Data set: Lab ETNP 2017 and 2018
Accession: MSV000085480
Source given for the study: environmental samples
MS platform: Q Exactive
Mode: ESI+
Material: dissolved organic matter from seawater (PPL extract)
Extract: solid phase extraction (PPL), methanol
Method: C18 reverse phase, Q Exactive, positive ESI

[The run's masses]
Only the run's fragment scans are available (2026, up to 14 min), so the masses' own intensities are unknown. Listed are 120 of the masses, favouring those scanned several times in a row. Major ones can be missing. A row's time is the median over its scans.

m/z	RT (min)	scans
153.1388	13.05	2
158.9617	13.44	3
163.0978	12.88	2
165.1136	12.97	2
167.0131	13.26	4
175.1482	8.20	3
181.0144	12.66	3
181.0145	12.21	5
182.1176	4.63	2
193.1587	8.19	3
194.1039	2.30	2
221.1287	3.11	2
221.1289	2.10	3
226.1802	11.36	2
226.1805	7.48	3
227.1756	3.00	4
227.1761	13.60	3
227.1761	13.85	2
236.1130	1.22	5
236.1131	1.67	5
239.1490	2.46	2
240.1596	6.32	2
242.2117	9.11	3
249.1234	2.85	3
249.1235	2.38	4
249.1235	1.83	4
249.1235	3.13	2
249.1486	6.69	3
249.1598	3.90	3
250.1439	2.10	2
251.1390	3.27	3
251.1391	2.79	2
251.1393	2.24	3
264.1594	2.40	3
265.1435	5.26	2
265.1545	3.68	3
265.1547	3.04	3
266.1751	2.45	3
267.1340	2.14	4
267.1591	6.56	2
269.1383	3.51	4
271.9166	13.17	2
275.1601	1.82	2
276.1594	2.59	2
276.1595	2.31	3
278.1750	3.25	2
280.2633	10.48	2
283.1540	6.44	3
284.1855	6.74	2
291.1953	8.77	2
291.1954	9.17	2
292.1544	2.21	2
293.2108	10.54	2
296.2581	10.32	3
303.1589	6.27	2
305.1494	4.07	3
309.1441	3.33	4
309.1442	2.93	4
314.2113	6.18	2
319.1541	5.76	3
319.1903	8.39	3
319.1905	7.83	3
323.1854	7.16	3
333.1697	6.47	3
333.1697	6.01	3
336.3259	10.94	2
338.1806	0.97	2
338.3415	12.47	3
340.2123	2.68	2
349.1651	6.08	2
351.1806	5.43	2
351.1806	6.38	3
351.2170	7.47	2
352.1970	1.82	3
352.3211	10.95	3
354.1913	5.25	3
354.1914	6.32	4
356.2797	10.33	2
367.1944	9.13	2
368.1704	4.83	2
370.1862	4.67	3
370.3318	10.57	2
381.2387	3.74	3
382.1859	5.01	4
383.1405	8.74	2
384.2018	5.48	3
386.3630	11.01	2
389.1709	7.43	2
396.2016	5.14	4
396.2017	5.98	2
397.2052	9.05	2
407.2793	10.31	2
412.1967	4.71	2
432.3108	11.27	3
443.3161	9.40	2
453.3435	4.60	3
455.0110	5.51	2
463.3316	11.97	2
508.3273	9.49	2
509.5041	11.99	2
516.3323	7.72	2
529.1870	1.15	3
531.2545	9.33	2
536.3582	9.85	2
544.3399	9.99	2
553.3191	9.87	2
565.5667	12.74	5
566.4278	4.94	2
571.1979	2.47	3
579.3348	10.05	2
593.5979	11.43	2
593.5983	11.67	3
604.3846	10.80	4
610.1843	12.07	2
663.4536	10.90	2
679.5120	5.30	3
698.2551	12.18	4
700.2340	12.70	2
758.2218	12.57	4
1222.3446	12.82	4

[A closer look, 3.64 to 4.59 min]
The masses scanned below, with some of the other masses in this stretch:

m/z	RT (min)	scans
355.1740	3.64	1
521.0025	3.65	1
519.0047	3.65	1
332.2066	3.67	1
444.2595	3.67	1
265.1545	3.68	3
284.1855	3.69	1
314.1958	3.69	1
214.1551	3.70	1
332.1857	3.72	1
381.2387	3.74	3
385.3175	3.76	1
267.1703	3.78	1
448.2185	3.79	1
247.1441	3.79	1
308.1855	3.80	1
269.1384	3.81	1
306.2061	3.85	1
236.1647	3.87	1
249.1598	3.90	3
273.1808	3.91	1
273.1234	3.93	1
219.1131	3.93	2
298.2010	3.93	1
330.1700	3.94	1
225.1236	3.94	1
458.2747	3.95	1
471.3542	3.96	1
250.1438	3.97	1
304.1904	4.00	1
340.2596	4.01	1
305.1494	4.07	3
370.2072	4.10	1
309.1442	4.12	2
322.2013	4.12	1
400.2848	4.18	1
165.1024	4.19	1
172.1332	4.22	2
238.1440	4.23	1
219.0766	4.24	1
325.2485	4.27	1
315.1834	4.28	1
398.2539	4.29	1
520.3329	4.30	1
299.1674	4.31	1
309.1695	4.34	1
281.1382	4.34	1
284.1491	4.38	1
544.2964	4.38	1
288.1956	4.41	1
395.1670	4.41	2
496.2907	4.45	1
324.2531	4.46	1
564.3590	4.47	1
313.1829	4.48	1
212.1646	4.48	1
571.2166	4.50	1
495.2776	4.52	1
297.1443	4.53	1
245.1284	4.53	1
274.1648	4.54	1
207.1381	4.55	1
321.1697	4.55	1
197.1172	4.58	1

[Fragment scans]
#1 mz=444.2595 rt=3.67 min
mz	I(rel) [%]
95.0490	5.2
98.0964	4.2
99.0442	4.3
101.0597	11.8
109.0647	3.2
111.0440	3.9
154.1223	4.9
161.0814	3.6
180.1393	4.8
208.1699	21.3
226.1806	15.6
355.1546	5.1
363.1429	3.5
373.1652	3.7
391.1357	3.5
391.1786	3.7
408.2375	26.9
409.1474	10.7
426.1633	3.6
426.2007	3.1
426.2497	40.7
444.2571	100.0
Best ion formula, uncertain: C22H38NO8+.
Peaks: 444.2571 precursor | 426.2497 C22H36NO7+ (loss of H2O) | 408.2375 C22H34NO6+ (loss of 2 H2O) | 226.1806 C13H24NO2+ | 208.1699 C13H22NO+ | 161.0814 C7H13O4+ | 154.1223 C9H16NO+ | 111.0440 C6H7O2+ | 109.0647 C7H9O+ | 101.0597 C5H9O2+ | 99.0442 C5H7O2+ | 98.0964 C6H12N+ | 95.0490 C6H7O+

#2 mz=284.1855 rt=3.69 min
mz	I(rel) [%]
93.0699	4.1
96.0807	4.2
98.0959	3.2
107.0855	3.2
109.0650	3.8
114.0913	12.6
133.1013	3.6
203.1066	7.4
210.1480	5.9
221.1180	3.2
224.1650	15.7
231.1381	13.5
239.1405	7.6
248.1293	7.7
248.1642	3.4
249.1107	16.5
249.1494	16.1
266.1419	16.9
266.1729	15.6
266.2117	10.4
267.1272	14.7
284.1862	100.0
Best ion formula, uncertain: C15H26NO4+.
Peaks: 284.1862 precursor | 249.1494 C15H21O3+ (loss of H2O + NH3) | 248.1642 C15H22NO2+ (loss of 2 H2O) | 231.1381 C15H19O2+ (loss of 2 H2O + NH3) | 224.1650 C13H22NO2+ (loss of C2H4O2) | 221.1180 C13H17O3+ | 210.1480 C12H20NO2+ (loss of C3H6O2) | 203.1066 C13H15O2+ | 114.0913 C6H12NO+ (loss of C9H14O3) | 109.0650 C7H9O+ (loss of C8H17NO3) | 107.0855 C8H11+ (loss of C7H15NO4) | 98.0959 C6H12N+ (loss of C9H14O4) | 96.0807 C6H10N+ (loss of C9H16O4) | 93.0699 C7H9+ (loss of C8H17NO4)

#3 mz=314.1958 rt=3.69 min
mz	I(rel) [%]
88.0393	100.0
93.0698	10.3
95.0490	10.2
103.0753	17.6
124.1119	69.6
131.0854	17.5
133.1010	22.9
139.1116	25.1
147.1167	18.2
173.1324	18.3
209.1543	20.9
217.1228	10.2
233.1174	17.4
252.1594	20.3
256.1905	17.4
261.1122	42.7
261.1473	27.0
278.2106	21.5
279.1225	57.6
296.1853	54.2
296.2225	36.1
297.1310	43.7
Best ion formula, uncertain: C16H28NO5+. This ion alone may not settle the call.
Peaks: 296.1853 C16H26NO4+ (loss of H2O) | 256.1905 C14H26NO3+ (loss of C2H2O2) | 252.1594 C14H22NO3+ (loss of C2H6O2) | 233.1174 C14H17O3+ | 217.1228 C14H17O2+ | 209.1543 C13H21O2+ (loss of C3H7NO3) | 173.1324 C13H17+ | 147.1167 C11H15+ (loss of C5H13NO5) | 139.1116 C9H15O+ (loss of C7H13NO4) | 131.0854 C10H11+ | 124.1119 C8H14N+ (loss of C8H14O5) | 103.0753 C5H11O2+ | 95.0490 C6H7O+ | 93.0698 C7H9+ | 88.0393 C3H6NO2+

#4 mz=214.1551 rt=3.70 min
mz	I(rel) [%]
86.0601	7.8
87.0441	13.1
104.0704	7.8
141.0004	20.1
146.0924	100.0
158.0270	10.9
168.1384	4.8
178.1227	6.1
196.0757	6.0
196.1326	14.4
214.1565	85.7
Ion C10H20N3O2+, likely [M+H]+ of C10H19N3O2; structure open.
Chance of each structure for C10H19N3O2 [M+H]+: CC(C)=CCNC(N)=NCCCC(=O)O, p=0.21 | N-(3-carboxypropyl)-N-(3-methyl-2-butenyl) guanidine, CC(C)=CCN(CCCC(=O)O)C(=N)N, p=0.10 | CC(C)=CCOC(=O)CCCN=C(N)N (in silico), p=0.06 | other, p=0.63
Peaks: 214.1565 precursor | 146.0924 C5H12N3O2+ (loss of C5H8) | 104.0704 C4H10NO2+ (loss of C6H10N2) | 87.0441 C4H7O2+ (loss of C6H13N3) | 86.0601 C4H8NO+ (loss of C6H12N2O)

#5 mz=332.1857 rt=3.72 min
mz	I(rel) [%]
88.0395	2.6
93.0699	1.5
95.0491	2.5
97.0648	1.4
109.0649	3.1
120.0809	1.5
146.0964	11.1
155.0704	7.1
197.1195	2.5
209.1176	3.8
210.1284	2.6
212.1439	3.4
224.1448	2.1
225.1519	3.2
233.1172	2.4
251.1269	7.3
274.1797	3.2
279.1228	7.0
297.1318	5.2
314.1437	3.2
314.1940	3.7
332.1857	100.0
Best ion formula, uncertain: C19H26NO4+.
Peaks: 332.1857 precursor | 274.1797 C17H24NO2+ (loss of C2H2O2) | 251.1269 C14H19O4+ (loss of C5H7N) | 233.1172 C14H17O3+ (loss of C5H9NO) | 225.1519 C16H19N+• | 212.1439 C15H18N+ (loss of C4H8O4) | 210.1284 C15H16N+ (loss of C4H10O4) | 209.1176 C12H17O3+ (loss of C7H9NO) | 197.1195 C14H15N+• | 155.0704 C8H11O3+ (loss of C11H15NO) | 146.0964 C10H12N+ (loss of C9H14O4) | 120.0809 C8H10N+ | 109.0649 C7H9O+ | 97.0648 C6H9O+ | 95.0491 C6H7O+ | 93.0699 C7H9+ | 88.0395 C3H6NO2+

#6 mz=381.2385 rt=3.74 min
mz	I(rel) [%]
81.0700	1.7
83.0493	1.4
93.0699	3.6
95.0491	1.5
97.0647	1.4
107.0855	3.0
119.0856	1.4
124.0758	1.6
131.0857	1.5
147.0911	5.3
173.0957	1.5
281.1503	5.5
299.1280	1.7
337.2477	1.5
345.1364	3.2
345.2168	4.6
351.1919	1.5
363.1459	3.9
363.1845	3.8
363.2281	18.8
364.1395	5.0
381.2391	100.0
Best ion formula, uncertain: C20H33N2O5+.
Peaks: 381.2391 precursor | 363.2281 C20H31N2O4+ (loss of H2O) | 351.1919 C18H27N2O5+ (loss of C2H6) | 345.2168 C20H29N2O3+ (loss of 2 H2O) | 337.2477 C19H33N2O3+ (loss of CO2) | 281.1503 C14H21N2O4+ (loss of C6H12O) | 173.0957 C12H13O+ | 147.0911 C9H11N2+ | 131.0857 C10H11+ | 124.0758 C7H10NO+ | 119.0856 C9H11+ | 107.0855 C8H11+ | 97.0647 C6H9O+ | 95.0491 C6H7O+ | 93.0699 C7H9+ | 83.0493 C5H7O+ | 81.0700 C6H9+

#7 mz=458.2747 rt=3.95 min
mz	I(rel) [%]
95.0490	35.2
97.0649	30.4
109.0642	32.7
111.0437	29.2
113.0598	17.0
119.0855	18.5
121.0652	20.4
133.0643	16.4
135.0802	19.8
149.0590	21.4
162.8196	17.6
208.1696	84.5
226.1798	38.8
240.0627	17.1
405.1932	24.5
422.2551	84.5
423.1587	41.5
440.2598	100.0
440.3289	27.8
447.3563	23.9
By mass alone: 135.0802 C9H11O+, 133.0643 C9H9O+, 121.0652 C8H9O+, 119.0855 C9H11+, 113.0598 C6H9O2+, 111.0437 C6H7O2+, 97.0649 C6H9O+, 95.0490 C6H7O+.

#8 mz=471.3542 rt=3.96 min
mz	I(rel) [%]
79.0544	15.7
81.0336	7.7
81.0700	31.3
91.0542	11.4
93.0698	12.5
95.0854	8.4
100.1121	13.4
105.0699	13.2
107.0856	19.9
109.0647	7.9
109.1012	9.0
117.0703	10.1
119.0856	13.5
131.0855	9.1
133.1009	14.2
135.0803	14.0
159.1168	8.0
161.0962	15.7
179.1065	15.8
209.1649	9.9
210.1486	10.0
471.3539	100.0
Best ion formula, uncertain: C24H47N4O5+.
Peaks: 471.3539 precursor | 210.1486 C12H20NO2+ | 209.1649 C12H21N2O+ | 179.1065 C11H15O2+ | 161.0962 C11H13O+ | 159.1168 C12H15+ | 135.0803 C9H11O+ | 131.0855 C10H11+ | 119.0856 C9H11+ | 117.0703 C9H9+ | 109.1012 C8H13+ | 109.0647 C7H9O+ | 107.0856 C8H11+ | 105.0699 C8H9+ | 100.1121 C6H14N+ | 95.0854 C7H11+ | 93.0698 C7H9+ | 91.0542 C7H7+ | 81.0700 C6H9+ | 81.0336 C5H5O+ | 79.0544 C6H7+

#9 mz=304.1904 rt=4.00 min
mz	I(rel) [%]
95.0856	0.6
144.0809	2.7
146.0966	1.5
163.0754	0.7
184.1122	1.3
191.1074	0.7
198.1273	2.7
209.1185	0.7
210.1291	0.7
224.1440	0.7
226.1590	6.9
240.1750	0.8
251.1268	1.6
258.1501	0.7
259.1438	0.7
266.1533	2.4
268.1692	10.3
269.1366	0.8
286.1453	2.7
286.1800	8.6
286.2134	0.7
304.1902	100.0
Ion formula C18H26NO3+; adduct and structure open.
Peaks: 304.1902 precursor | 286.1800 C18H24NO2+ (loss of H2O) | 268.1692 C18H22NO+ (loss of 2 H2O) | 240.1750 C17H22N+ (loss of CH2O2 + H2O) | 226.1590 C16H20N+ (loss of C2H6O3) | 224.1440 C16H18N+ | 198.1273 C14H16N+ (loss of C4H10O3) | 191.1074 C12H15O2+ (loss of C6H11NO) | 184.1122 C13H14N+ (loss of C5H12O3) | 163.0754 C10H11O2+ (loss of C8H15NO) | 146.0966 C10H12N+ (loss of C8H14O3) | 144.0809 C10H10N+ (loss of C8H16O3) | 95.0856 C7H11+

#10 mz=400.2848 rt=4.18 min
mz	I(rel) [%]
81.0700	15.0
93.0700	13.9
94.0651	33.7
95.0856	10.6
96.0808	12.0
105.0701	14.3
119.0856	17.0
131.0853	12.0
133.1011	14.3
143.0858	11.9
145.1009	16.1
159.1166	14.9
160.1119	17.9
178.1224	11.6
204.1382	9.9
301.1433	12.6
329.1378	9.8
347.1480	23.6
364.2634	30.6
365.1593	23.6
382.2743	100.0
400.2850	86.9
Ion C25H38NO3+, likely [M+H]+ of C25H37NO3; structure open.
Peaks: 400.2850 precursor | 382.2743 C25H36NO2+ (loss of H2O) | 364.2634 C25H34NO+ (loss of 2 H2O) | 204.1382 C13H18NO+ (loss of C12H20O2) | 178.1224 C11H16NO+ | 160.1119 C11H14N+ | 159.1166 C12H15+ | 143.0858 C11H11+ | 131.0853 C10H11+ | 119.0856 C9H11+ | 105.0701 C8H9+ | 96.0808 C6H10N+ | 95.0856 C7H11+ | 94.0651 C6H8N+ | 93.0700 C7H9+ | 81.0700 C6H9+

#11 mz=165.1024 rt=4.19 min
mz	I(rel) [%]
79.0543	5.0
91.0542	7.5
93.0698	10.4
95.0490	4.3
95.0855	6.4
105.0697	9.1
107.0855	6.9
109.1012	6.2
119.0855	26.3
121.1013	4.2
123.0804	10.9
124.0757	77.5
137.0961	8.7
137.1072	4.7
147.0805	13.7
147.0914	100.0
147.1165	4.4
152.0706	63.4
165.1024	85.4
Ion formula C9H13N2O+; adduct and structure open. Class: Pyridines and derivatives.
Peaks: 165.1024 precursor | 147.0914 C9H11N2+ (loss of H2O) | 137.1072 C8H13N2+ (loss of CO) | 124.0757 C7H10NO+ (loss of C2H3N) | 123.0804 C8H11O+ (loss of CH2N2) | 109.1012 C8H13+ (loss of CN2O) | 107.0855 C8H11+ (loss of CH2N2O) | 105.0697 C8H9+ (loss of CH4N2O) | 95.0855 C7H11+ (loss of C2H2N2O) | 95.0490 C6H7O+ (loss of C3H6N2) | 93.0698 C7H9+ (loss of C2H4N2O) | 91.0542 C7H7+ (loss of C2H6N2O) | 79.0543 C6H7+ (loss of C3H6N2O)

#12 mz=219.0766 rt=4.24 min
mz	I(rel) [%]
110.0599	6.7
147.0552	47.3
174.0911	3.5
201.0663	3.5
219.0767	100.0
Tentatively O=C(O)CCn1cnc2ccccc2c1=O or a related isomer (C11H10N2O3, [M+H]+). Class: Diazanaphthalenes.
Chance of each structure for C11H10N2O3 [M+H]+: O=C(O)CCn1cnc2ccccc2c1=O, p=0.13 | other, p=0.87
Peaks: 219.0767 precursor | 201.0663 C11H9N2O2+ (loss of H2O) | 147.0552 C8H7N2O+ (loss of C3H4O2) | 110.0599 C6H8NO+ (loss of C5H3NO2)

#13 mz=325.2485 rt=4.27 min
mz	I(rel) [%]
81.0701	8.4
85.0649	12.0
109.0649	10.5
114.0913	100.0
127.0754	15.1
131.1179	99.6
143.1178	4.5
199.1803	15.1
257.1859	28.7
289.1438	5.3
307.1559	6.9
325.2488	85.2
Ion formula C18H33N2O3+; adduct and structure open.
Peaks: 325.2488 precursor | 257.1859 C13H25N2O3+ (loss of C5H8) | 199.1803 C11H23N2O+ (loss of C7H10O2) | 143.1178 C7H15N2O+ (loss of C11H18O2) | 131.1179 C6H15N2O+ (loss of C12H18O2) | 127.0754 C7H11O2+ (loss of C11H22N2O) | 114.0913 C6H12NO+ | 109.0649 C7H9O+ | 85.0649 C5H9O+ | 81.0701 C6H9+

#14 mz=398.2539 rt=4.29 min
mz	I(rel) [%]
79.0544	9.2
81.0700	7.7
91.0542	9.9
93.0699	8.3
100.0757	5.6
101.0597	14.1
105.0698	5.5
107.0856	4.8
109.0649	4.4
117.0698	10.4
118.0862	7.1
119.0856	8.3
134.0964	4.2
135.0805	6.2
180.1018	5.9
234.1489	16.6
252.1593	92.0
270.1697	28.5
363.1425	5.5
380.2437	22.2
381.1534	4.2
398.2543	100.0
Best ion formula, uncertain: C21H36NO6+.
Peaks: 398.2543 precursor | 380.2437 C21H34NO5+ (loss of H2O) | 270.1697 C14H24NO4+ (loss of C7H12O2) | 252.1593 C14H22NO3+ (loss of C7H14O3) | 234.1489 C14H20NO2+ (loss of C7H16O4) | 180.1018 C10H14NO2+ | 135.0805 C9H11O+ | 134.0964 C9H12N+ | 119.0856 C9H11+ | 118.0862 C5H12NO2+ | 117.0698 C9H9+ | 109.0649 C7H9O+ | 107.0856 C8H11+ | 105.0698 C8H9+ | 101.0597 C5H9O2+ | 100.0757 C5H10NO+ | 93.0699 C7H9+ | 91.0542 C7H7+ | 81.0700 C6H9+ | 79.0544 C6H7+

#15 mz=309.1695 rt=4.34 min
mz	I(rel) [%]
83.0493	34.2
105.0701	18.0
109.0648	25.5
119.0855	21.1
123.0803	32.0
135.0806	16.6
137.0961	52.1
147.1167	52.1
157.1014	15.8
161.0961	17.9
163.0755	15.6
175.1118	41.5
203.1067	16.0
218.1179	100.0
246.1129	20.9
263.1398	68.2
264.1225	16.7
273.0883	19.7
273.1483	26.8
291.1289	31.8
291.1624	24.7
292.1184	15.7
Precursor loses 2 H2O to 273.1483, C6H10O5 to 147.1167. By mass alone: 157.1014 C12H13+, 147.1167 C11H15+, 137.0961 C9H13O+, 135.0806 C9H11O+, 123.0803 C8H11O+, 119.0855 C9H11+, 109.0648 C7H9O+, 105.0701 C8H9+, 83.0493 C5H7O+.

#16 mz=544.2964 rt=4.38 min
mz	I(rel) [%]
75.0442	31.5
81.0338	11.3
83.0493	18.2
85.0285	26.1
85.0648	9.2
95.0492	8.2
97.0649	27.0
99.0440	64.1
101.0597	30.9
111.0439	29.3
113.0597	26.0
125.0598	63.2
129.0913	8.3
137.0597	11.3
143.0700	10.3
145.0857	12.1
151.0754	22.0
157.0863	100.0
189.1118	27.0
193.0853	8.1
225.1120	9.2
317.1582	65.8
Best ion formula, uncertain: C23H46NO13+.
Peaks: 225.1120 C12H17O4+ | 193.0853 C11H13O3+ | 189.1118 C9H17O4+ | 157.0863 C8H13O3+ | 151.0754 C9H11O2+ | 143.0700 C7H11O3+ | 137.0597 C8H9O2+ | 129.0913 C7H13O2+ | 125.0598 C7H9O2+ | 113.0597 C6H9O2+ | 111.0439 C6H7O2+ | 101.0597 C5H9O2+ | 99.0440 C5H7O2+ | 97.0649 C6H9O+ | 95.0492 C6H7O+ | 85.0648 C5H9O+ | 85.0285 C4H5O2+ | 83.0493 C5H7O+ | 81.0338 C5H5O+ | 75.0442 C3H7O2+

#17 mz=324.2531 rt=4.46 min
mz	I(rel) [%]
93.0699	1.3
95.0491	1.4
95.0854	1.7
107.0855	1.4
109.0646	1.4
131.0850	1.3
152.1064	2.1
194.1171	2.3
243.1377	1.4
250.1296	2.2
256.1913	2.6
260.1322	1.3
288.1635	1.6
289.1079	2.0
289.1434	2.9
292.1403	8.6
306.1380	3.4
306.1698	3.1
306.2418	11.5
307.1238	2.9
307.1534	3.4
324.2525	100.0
Ion formula C19H34NO3+; adduct and structure open.

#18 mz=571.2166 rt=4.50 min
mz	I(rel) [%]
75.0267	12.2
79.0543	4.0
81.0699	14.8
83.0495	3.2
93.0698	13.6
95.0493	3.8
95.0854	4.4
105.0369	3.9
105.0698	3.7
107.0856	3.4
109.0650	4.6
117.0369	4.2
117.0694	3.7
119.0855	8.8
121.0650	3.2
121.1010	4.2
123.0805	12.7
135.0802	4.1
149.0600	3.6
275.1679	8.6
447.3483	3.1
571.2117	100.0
By mass alone: 135.0802 C9H11O+, 123.0805 C8H11O+, 121.0650 C8H9O+, 119.0855 C9H11+, 117.0694 C9H9+, 109.0650 C7H9O+, 107.0856 C8H11+, 105.0698 C8H9+, 95.0854 C7H11+, 95.0493 C6H7O+, 93.0698 C7H9+, 83.0495 C5H7O+, 81.0699 C6H9+, 79.0543 C6H7+. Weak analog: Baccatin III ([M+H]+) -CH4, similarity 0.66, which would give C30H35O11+.

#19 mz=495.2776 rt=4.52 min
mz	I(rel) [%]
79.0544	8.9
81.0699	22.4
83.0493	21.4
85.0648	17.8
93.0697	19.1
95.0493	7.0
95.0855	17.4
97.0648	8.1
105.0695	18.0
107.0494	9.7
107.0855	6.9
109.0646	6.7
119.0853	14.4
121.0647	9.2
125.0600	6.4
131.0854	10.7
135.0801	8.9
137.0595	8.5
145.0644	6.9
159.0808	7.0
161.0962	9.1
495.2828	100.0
Formula candidates: C27H43O6S+ 0.84. If C27H43O6S+: peaks explained: 161.0962 C11H13O+, 159.0808 C11H11O+, 145.0644 C10H9O+, 137.0595 C8H9O2+, 135.0801 C9H11O+, 131.0854 C10H11+, 125.0600 C7H9O2+, 121.0647 C8H9O+, 119.0853 C9H11+, 109.0646 C7H9O+, 107.0855 C8H11+, 107.0494 C7H7O+, 105.0695 C8H9+, 97.0648 C6H9O+, 95.0855 C7H11+, 95.0493 C6H7O+, 93.0697 C7H9+, 85.0648 C5H9O+, 83.0493 C5H7O+, 81.0699 C6H9+, 79.0544 C6H7+.

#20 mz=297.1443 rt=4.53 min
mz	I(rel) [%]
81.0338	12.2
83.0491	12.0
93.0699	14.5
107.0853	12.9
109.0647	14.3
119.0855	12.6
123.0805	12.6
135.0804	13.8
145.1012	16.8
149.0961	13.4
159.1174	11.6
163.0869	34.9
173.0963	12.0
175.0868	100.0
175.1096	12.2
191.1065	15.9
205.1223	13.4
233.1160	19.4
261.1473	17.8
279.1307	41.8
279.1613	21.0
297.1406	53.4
By mass alone: 149.0961 C10H13O+, 135.0804 C9H11O+, 123.0805 C8H11O+, 119.0855 C9H11+, 109.0647 C7H9O+, 107.0853 C8H11+, 93.0699 C7H9+, 83.0491 C5H7O+, 81.0338 C5H5O+.

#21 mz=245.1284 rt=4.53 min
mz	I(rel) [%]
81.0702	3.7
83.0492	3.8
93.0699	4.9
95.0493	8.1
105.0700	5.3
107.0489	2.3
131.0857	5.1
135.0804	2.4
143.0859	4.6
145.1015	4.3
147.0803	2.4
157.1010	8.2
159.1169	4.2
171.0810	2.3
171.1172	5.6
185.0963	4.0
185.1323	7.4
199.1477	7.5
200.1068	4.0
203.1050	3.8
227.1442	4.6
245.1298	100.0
Best ion formula, uncertain: C14H17N2O2+.
Peaks: 245.1298 precursor | 200.1068 C13H14NO+ (loss of CH3NO) | 185.0963 C13H13O+ (loss of CH4N2O) | 171.1172 C13H15+ (loss of CH2N2O2) | 171.0810 C12H11O+ (loss of C2H6N2O) | 159.1169 C12H15+ (loss of C2H2N2O2) | 157.1010 C12H13+ (loss of C2H4N2O2) | 147.0803 C10H11O+ (loss of C4H6N2O) | 143.0859 C11H11+ (loss of C3H6N2O2) | 135.0804 C9H11O+ (loss of C5H6N2O) | 131.0857 C10H11+ (loss of C4H6N2O2) | 107.0489 C7H7O+ (loss of C7H10N2O) | 105.0700 C8H9+ (loss of C6H8N2O2) | 95.0493 C6H7O+ (loss of C8H10N2O) | 93.0699 C7H9+ (loss of C7H8N2O2) | 83.0492 C5H7O+ (loss of C9H10N2O) | 81.0702 C6H9+ (loss of C8H8N2O2)

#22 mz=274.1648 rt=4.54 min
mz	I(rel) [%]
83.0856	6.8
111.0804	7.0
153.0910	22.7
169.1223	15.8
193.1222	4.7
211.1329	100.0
Ion formula C13H24NO5+; adduct and structure open.
Peaks: 211.1329 C12H19O3+ (loss of CH5NO2) | 193.1222 C12H17O2+ | 169.1223 C10H17O2+ (loss of C3H7NO3) | 153.0910 C9H13O2+ (loss of C4H11NO3) | 111.0804 C7H11O+ (loss of C6H13NO4) | 83.0856 C6H11+ (loss of C7H13NO5)

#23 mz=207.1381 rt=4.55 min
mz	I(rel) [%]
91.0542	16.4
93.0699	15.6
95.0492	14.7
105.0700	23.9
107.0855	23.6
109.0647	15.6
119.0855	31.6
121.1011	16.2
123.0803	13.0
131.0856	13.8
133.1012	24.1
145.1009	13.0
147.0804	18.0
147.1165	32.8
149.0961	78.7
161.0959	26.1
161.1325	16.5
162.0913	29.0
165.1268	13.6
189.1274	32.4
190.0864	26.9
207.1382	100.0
Ion C13H19O2+, likely [M+H]+ of C13H18O2; structure open.
Chance of each structure for C13H18O2 [M+H]+: 4-Oxo-b-ionone, CC(=O)C=CC1=C(C)C(=O)CCC1(C)C, p=0.07 | CC1=CCC2(O1)C(C)=CC(=O)CC2(C)C, p=0.06 | 3,5,5-trimethyl-4-[(E)-3-oxobut-1-enyl]cyclohex-3-en-1-one, CC(=O)C=CC1=C(C)CC(=O)CC1(C)C, p=0.05 | other, p=0.82
Peaks: 207.1382 precursor | 189.1274 C13H17O+ (loss of H2O) | 165.1268 C11H17O+ (loss of C2H2O) | 161.1325 C12H17+ (loss of CH2O2) | 161.0959 C11H13O+ (loss of C2H6O) | 149.0961 C10H13O+ (loss of C3H6O) | 147.1165 C11H15+ (loss of C2H4O2) | 147.0804 C10H11O+ (loss of C3H8O) | 131.0856 C10H11+ (loss of C3H8O2) | 123.0803 C8H11O+ (loss of C5H8O) | 119.0855 C9H11+ (loss of C4H8O2) | 109.0647 C7H9O+ (loss of C6H10O) | 107.0855 C8H11+ (loss of C5H8O2) | 105.0700 C8H9+ (loss of C5H10O2) | 95.0492 C6H7O+ (loss of C7H12O) | 93.0699 C7H9+ (loss of C6H10O2) | 91.0542 C7H7+ (loss of C6H12O2)

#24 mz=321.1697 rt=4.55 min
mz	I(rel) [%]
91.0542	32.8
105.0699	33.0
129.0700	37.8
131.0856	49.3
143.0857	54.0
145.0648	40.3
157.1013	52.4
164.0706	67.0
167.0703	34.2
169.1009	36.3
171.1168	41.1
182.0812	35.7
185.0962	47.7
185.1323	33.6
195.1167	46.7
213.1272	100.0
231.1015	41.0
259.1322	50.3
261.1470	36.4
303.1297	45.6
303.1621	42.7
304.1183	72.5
Ion formula C18H25O5+; adduct and structure open.
Peaks: 259.1322 C16H19O3+ (loss of C2H6O2) | 231.1015 C14H15O3+ (loss of C4H10O2) | 213.1272 C15H17O+ (loss of C3H8O4) | 195.1167 C15H15+ | 185.1323 C14H17+ (loss of C4H8O5) | 185.0962 C13H13O+ (loss of C5H12O4) | 171.1168 C13H15+ (loss of C5H10O5) | 169.1009 C13H13+ (loss of C5H12O5) | 167.0703 C9H11O3+ (loss of C9H14O2) | 157.1013 C12H13+ (loss of C6H12O5) | 145.0648 C10H9O+ (loss of C8H16O4) | 143.0857 C11H11+ (loss of C7H14O5) | 131.0856 C10H11+ (loss of C8H14O5) | 129.0700 C10H9+ (loss of C8H16O5) | 105.0699 C8H9+ | 91.0542 C7H7+

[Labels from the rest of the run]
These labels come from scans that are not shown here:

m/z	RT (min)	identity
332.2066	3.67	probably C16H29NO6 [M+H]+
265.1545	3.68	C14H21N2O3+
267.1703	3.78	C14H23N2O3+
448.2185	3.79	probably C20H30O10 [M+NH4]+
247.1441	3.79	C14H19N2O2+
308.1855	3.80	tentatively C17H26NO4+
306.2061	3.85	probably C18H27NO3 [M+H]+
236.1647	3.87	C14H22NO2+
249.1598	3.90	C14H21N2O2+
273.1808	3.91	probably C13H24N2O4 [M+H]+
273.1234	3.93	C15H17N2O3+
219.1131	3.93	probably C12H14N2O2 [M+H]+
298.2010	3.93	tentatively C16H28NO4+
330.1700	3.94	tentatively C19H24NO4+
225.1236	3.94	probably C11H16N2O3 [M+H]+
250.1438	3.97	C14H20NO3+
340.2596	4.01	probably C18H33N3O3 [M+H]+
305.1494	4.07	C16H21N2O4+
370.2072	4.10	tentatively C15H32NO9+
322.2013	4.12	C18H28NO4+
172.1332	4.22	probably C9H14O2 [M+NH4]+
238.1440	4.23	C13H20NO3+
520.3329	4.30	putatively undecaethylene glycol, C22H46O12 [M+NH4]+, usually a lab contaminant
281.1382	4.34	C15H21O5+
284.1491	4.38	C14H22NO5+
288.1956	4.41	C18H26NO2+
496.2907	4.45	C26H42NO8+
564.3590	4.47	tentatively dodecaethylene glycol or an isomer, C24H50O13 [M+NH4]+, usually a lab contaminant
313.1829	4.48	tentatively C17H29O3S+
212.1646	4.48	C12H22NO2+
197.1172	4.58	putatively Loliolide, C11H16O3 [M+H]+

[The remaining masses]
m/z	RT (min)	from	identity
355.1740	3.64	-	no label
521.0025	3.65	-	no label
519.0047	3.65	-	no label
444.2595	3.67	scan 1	tentatively C22H38NO8+
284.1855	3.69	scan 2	tentatively C15H26NO4+
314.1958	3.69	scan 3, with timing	probably [M+H-H2O]+ of the molecule that gives 332.2066 (C16H29NO6)
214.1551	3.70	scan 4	probably C10H19N3O2 [M+H]+
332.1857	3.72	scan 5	tentatively C19H26NO4+
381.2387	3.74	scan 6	tentatively C20H33N2O5+
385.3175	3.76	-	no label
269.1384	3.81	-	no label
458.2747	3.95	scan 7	no label
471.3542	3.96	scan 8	tentatively C24H47N4O5+
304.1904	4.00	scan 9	C18H26NO3+
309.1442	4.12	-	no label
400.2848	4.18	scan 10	probably C25H37NO3 [M+H]+
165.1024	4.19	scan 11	C9H13N2O+
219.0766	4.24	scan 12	tentatively O=C(O)CCn1cnc2ccccc2c1=O or an isomer, C11H10N2O3 [M+H]+
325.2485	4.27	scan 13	C18H33N2O3+
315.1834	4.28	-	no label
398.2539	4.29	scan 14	tentatively C21H36NO6+
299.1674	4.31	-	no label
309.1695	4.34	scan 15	no label
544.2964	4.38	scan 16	tentatively C23H46NO13+
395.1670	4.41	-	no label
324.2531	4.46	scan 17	probably C19H34NO3+
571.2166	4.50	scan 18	no label
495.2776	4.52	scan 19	no label
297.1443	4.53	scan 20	no label
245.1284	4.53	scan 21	tentatively C14H17N2O2+
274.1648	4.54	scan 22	C13H24NO5+
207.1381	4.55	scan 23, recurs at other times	probably C13H18O2 [M+H]+ (perhaps background, or a peak's tail)
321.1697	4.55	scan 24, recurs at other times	C18H25O5+ (perhaps background, or a peak's tail)

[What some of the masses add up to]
- At 3.67 min, 2 masses probably come from one molecule, C16H29NO6: 332.2066 [M+H]+ and 314.1958 [M+H-H2O]+.